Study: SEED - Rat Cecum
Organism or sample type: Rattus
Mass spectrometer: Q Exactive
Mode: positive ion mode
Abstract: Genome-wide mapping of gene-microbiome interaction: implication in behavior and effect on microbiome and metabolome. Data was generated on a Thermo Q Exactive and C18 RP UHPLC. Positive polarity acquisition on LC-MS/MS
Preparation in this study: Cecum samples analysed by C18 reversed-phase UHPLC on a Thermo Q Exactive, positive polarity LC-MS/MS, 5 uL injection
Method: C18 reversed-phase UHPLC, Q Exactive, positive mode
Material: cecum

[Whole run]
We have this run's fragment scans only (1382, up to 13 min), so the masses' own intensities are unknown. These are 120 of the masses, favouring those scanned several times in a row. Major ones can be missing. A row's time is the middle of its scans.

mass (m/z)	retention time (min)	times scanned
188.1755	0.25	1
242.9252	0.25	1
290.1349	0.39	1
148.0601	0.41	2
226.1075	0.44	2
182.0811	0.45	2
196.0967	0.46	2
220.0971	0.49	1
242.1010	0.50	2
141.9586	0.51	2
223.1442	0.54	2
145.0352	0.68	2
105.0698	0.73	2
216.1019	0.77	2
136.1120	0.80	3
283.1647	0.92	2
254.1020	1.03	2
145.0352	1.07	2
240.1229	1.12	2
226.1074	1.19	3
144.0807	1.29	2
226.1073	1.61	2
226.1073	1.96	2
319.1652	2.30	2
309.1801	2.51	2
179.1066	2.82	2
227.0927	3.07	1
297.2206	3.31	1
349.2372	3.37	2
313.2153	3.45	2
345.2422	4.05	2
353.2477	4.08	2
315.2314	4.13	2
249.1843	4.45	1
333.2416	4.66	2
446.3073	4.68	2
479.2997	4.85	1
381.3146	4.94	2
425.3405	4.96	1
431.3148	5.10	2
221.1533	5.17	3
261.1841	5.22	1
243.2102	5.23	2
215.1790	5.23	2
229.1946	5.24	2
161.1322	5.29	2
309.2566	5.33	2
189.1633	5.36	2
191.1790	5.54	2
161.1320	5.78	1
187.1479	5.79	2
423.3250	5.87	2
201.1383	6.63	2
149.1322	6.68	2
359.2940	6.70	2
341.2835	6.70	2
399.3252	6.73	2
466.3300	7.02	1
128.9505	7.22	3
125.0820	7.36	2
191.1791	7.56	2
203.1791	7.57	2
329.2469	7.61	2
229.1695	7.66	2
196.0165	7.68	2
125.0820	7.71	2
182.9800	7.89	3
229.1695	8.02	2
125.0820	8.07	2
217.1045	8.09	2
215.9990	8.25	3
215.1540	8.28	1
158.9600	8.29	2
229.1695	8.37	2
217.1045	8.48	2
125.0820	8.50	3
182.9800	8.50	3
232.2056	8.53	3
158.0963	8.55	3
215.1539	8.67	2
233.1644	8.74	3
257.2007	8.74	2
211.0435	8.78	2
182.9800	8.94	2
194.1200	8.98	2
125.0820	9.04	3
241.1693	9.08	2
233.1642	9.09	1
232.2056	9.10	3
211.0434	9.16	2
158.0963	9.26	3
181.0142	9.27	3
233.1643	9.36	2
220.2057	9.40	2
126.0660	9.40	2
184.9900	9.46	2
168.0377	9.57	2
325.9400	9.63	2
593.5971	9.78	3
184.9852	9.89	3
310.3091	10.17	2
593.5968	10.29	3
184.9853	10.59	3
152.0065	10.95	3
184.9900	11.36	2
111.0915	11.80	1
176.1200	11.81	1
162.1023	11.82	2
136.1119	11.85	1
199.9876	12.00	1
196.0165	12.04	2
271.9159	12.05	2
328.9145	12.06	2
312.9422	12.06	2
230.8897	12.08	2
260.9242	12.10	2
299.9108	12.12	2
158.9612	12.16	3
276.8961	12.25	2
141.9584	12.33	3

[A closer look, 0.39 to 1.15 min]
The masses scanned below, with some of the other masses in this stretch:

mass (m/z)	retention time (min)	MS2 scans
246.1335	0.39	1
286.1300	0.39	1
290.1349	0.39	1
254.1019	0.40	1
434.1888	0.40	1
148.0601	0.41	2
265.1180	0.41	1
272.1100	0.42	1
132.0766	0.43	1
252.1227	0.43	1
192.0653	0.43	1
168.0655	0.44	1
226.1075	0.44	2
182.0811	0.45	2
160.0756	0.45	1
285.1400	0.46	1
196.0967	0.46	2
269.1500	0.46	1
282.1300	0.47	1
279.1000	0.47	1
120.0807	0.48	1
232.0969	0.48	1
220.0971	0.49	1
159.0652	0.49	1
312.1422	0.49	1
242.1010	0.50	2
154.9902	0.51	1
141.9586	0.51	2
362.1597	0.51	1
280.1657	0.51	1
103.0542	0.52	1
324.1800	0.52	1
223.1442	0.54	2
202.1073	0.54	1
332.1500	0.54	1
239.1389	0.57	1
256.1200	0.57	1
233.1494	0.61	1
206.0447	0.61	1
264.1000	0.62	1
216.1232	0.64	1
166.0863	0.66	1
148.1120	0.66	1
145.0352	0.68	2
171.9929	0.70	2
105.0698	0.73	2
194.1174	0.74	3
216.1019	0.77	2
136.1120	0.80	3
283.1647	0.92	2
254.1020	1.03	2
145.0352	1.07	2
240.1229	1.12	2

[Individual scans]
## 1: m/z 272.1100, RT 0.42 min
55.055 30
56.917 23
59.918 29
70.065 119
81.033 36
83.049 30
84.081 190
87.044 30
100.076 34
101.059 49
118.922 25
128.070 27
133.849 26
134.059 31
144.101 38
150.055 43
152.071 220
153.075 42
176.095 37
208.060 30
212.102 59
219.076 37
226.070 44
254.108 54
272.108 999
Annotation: Small ions: 128.070 C6H10NO2+, 101.059 C5H9O2+, 100.076 C5H10NO+, 87.044 C4H7O2+, 84.081 C5H10N+, 83.049 C5H7O+, 81.033 C5H5O+, 70.065 C4H8N+, 55.055 C4H7+. Possible markers: 84.081 (lysine or pipecolate immonium), 70.065 (proline immonium). Candidate ion formulas, none certain: C10H19NNaO6+ 0.12. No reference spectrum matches.

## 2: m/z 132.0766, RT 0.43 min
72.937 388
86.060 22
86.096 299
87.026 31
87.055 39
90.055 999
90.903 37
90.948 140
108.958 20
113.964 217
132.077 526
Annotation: [M+H]+ of C4H9N3O2, probably Creatine, CN(CC(=O)O)C(=N)N.

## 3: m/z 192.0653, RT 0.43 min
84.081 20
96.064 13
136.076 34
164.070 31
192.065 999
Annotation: Ion C10H10NO3+, likely [M+H]+ of C10H9NO3; structure open. (p = 0.89).
Annotated peaks:
- 136.076 C8H10NO+ (loss of C2O2)
- 164.070 C9H10NO2+ (loss of CO)
- 192.065 precursor
Structure candidates, most likely first:
- 27% 5,6,7,8-tetrahydro-[1]benzofuro[2,3-d][1,3]oxazin-4-one, O=c1ocnc2oc3c(c12)CCCC3 as [M+H]+
- 8% N-Formyl-tyrosine, O=CNC(Cc1ccc(O)cc1)C(=O)O as [M+H-H2O]+
- 7% 4-methyl-3-oxo-1,2-benzoxazine-4-carbaldehyde, CC1(C=O)C(=O)NOc2ccccc21 as [M+H]+
- 58% something else

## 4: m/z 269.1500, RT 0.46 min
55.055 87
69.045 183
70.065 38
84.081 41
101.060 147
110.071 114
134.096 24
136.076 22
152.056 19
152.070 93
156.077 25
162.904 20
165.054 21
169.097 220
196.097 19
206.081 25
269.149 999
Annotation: Small ions: 169.097 C8H13N2O2+, 152.070 C8H10NO2+, 136.076 C8H10NO+, 134.096 C9H12N+, 110.071 C5H8N3+, 101.060 C5H9O2+, 84.081 C5H10N+, 70.065 C4H8N+, 69.045 C3H5N2+, 55.055 C4H7+. Possible markers: 110.071 (histidine immonium), 84.081 (lysine or pipecolate immonium), 70.065 (proline immonium). Candidate ion formulas, none certain: C13H21N2O4+ 0.20. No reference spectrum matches.

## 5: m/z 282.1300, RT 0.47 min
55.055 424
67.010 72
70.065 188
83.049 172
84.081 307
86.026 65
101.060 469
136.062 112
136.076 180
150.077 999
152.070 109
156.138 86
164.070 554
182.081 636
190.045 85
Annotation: Small ions: 156.138 C9H18NO+, 150.077 C6H8N5+, 136.062 C5H6N5+, 101.060 C5H9O2+, 84.081 C5H10N+, 83.049 C5H7O+, 70.065 C4H8N+, 55.055 C4H7+. Possible markers: 84.081 (lysine or pipecolate immonium), 70.065 (proline immonium). No formula scored well. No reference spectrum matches.

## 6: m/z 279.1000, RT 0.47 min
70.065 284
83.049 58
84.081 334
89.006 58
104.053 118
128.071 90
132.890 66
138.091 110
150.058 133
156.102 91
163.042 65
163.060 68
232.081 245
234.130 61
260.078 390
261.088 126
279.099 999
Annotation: Mass differences fit C5H7NO3 to 150.058. Small ions: 156.102 C8H14NO2+, 138.091 C8H12NO+, 128.071 C6H10NO2+, 84.081 C5H10N+, 83.049 C5H7O+, 70.065 C4H8N+. Possible markers: 84.081 (lysine or pipecolate immonium), 70.065 (proline immonium). No formula scored well. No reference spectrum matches.

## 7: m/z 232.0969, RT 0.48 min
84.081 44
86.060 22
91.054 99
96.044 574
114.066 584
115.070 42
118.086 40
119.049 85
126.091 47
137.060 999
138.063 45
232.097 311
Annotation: Ion formula probably C13H14NO3+. (p = 0.58).
Annotated peaks:
- 84.081 C5H10N+ (loss of C8H4O3)
- 91.054 C7H7+ (loss of C6H7NO3)
- 96.044 C5H6NO+ (loss of C8H8O2)
- 119.049 C8H7O+ (loss of C5H7NO2)
- 137.060 C8H9O2+ (loss of C5H5NO)
- 232.097 precursor
Structure candidates for C13H14NO3 [M]+, most likely first:
- 18% Oc1ccc[n+](CCc2ccc(O)c(O)c2)c1 (in silico)
- 82% something else

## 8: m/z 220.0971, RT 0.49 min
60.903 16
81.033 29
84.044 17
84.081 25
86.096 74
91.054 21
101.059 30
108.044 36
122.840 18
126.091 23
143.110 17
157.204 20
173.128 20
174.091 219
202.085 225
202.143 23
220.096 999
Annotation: Ion formula probably C12H14NO3+.

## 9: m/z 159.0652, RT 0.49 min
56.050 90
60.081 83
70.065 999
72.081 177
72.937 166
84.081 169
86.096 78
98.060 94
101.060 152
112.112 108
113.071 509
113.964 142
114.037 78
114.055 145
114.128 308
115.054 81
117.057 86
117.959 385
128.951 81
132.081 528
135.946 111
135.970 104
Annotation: Small ions: 114.055 C5H8NO2+, 113.071 C5H9N2O+, 101.060 C5H9O2+, 98.060 C5H8NO+, 56.050 C3H6N+. No formula scored well. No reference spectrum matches.

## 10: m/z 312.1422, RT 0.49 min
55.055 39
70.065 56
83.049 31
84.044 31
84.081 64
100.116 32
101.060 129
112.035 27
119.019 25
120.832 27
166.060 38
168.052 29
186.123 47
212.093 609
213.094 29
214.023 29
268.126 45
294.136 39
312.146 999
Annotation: Small ions: 101.060 C5H9O2+, 84.081 C5H10N+, 84.044 C4H6NO+, 83.049 C5H7O+, 70.065 C4H8N+, 55.055 C4H7+. No formula scored well. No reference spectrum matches.

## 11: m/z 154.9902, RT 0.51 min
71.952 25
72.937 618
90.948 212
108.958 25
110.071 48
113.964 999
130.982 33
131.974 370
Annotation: Likely inorganic or metal-containing ion. (p = 0.80)

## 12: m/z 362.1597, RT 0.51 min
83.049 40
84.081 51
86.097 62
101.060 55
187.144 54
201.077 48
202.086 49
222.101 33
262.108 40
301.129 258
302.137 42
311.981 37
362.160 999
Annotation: Small ions: 101.060 C5H9O2+, 86.097 C5H12N+, 84.081 C5H10N+, 83.049 C5H7O+. Possible markers: 86.097 (leucine or isoleucine immonium), 84.081 (lysine or pipecolate immonium). No formula scored well. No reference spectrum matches.

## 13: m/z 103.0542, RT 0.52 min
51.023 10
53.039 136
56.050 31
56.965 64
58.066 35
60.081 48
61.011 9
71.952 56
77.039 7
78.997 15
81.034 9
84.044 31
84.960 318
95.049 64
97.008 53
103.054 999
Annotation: The ion is C8H7+. This scan alone may not settle the call.

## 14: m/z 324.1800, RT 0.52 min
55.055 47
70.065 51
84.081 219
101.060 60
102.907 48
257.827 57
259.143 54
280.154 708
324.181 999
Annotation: Candidate ion formulas, none certain: C17H26NO5+ 0.83. Under C17H26NO5+: assigned product ions: 280.154 C15H22NO4+, 101.060 C5H9O2+, 84.081 C5H10N+, 70.065 C4H8N+, 55.055 C4H7+. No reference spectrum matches.

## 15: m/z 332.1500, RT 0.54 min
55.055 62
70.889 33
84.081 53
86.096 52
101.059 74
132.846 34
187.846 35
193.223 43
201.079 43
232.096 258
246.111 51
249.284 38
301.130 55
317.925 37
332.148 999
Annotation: Ion formula probably C18H22NO5+. This scan alone may not settle the call. (p = 0.72).
Annotated peaks:
- 55.055 C4H7+
- 84.081 C5H10N+
- 86.096 C5H12N+
- 101.059 C5H9O2+
- 201.079 C12H11NO2+•
- 232.096 C13H14NO3+ (loss of C5H8O2)
- 301.130 C17H19NO4+•
- 332.148 precursor
Structure candidates for C18H21NO5 [M+H]+, most likely first:
- 21% Undulatine, COc1c2c(cc3c1OCO3)C13CCN(C2)C1CC(OC)C1OC13
- 79% something else

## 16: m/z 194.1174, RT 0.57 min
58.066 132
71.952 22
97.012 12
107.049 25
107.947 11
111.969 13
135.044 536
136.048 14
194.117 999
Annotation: Tentatively (4-carboxyphenyl)methyl-trimethylazanium, C[N+](C)(C)Cc1ccc(C(=O)O)cc1 (C11H16NO2, [M]+). (p = 0.58).
Annotated peaks:
- 58.066 C3H8N+ (loss of C8H8O2)
- 107.049 C7H7O+ (loss of C4H9NO)
- 135.044 C8H7O2+ (loss of C3H9N)
- 194.117 precursor
Structure candidates for C11H16NO2 [M]+, most likely first:
- 58% (4-carboxyphenyl)methyl-trimethylazanium, C[N+](C)(C)Cc1ccc(C(=O)O)cc1
- 6% (3-carboxyphenyl)methyl-trimethylazanium, C[N+](C)(C)Cc1cccc(C(=O)O)c1
- 36% something else

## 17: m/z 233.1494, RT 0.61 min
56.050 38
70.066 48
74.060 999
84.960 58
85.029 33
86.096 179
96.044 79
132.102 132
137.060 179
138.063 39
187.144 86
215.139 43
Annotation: Ion C10H21N2O4+, likely [M+H]+ of C10H20N2O4; structure open. (p = 0.96). Class: Carboxylic acids and derivatives.
Annotated peaks:
- 70.066 C4H8N+ (loss of C6H13NO4)
- 74.060 C3H8NO+ (loss of C7H13NO3)
- 86.096 C5H12N+ (loss of C5H9NO4)
- 96.044 C5H6NO+
- 132.102 C6H14NO2+ (loss of C4H7NO2)
- 137.060 C8H9O2+
- 187.144 C9H19N2O2+ (loss of CH2O2)
- 215.139 C10H19N2O3+ (loss of H2O)

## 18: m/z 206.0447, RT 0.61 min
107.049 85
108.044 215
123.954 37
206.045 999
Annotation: Ion C10H8NO4+, likely [M+H]+ of C10H7NO4; structure open. This scan alone may not settle the call. (p = 0.71).
Annotated peaks:
- 107.049 C7H7O+ (loss of C3HNO3)
- 108.044 C6H6NO+ (loss of C4H2O3)
- 206.045 precursor
Structure candidates for C10H7NO4 [M+H]+, most likely first:
- 19% xanthurenic acid, O=C(O)c1cc(O)c2cccc(O)c2n1
- 5% 6-hydroxykynurenic acid, O=C(O)c1cc(=O)c2cc(O)ccc2[nH]1
- 5% (8-hydroxy-4-oxo-1H-quinolin-2-yl) formate, O=COc1cc(=O)c2cccc(O)c2[nH]1
- 71% something else

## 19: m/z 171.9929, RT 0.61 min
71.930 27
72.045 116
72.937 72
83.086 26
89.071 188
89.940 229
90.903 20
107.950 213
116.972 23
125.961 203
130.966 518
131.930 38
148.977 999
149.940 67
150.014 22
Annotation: Likely inorganic or metal-containing ion. (p = 0.80)

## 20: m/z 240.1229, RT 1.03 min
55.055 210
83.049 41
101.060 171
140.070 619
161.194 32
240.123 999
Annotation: The ion is C12H18NO4+. (p = 0.99).
Annotated peaks:
- 55.055 C4H7+ (loss of C8H11NO4)
- 83.049 C5H7O+ (loss of C7H11NO3)
- 101.060 C5H9O2+ (loss of C7H9NO2)
- 140.070 C7H10NO2+ (loss of C5H8O2)
- 240.123 precursor
Structure candidates for C12H17NO4 [M+H]+, most likely first:
- 17% CCc1c(O)c(=O)ccn1CCCCC(=O)O (in silico)
- 83% something else

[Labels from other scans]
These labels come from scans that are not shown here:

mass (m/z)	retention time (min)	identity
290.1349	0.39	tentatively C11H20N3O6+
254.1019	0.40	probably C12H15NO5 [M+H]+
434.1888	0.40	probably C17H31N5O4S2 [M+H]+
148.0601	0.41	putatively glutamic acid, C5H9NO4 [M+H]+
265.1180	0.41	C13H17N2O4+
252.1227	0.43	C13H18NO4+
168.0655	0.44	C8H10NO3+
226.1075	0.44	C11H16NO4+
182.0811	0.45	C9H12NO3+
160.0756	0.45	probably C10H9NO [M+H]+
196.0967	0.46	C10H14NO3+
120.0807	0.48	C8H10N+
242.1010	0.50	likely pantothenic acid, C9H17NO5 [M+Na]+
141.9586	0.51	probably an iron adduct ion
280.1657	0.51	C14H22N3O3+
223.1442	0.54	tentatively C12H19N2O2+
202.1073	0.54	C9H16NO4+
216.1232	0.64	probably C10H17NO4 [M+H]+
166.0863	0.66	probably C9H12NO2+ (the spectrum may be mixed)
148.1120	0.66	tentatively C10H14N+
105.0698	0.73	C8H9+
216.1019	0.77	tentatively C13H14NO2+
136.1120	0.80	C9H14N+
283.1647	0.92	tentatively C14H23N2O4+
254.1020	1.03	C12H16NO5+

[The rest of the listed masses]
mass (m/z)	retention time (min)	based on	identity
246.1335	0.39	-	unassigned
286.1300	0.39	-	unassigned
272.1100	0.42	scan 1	unassigned
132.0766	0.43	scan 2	likely Creatine, C4H9N3O2 [M+H]+
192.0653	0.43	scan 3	probably C10H9NO3 [M+H]+
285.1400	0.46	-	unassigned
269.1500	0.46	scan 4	unassigned
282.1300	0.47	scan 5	unassigned
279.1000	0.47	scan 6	unassigned
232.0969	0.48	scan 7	tentatively C13H14NO3+
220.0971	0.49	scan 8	tentatively C12H14NO3+
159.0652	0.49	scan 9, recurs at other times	unassigned (perhaps background, or a peak's tail)
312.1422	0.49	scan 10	unassigned
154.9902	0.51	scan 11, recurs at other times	probably an inorganic or metal-containing ion (perhaps background, or a peak's tail)
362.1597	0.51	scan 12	unassigned
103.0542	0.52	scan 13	probably C8H7+
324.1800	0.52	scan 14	unassigned
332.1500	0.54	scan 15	tentatively C18H22NO5+
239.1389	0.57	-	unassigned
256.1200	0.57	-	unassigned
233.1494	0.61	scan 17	probably C10H20N2O4 [M+H]+
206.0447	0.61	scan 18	probably C10H7NO4 [M+H]+
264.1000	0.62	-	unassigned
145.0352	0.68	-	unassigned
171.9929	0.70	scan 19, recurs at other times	probably an inorganic or metal-containing ion (perhaps background, or a peak's tail)
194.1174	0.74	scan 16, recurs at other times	tentatively (4-carboxyphenyl)methyl-trimethylazanium, C11H16NO2 [M]+, usually a lab contaminant (perhaps background, or a peak's tail)
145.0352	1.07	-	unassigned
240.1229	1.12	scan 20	C12H18NO4+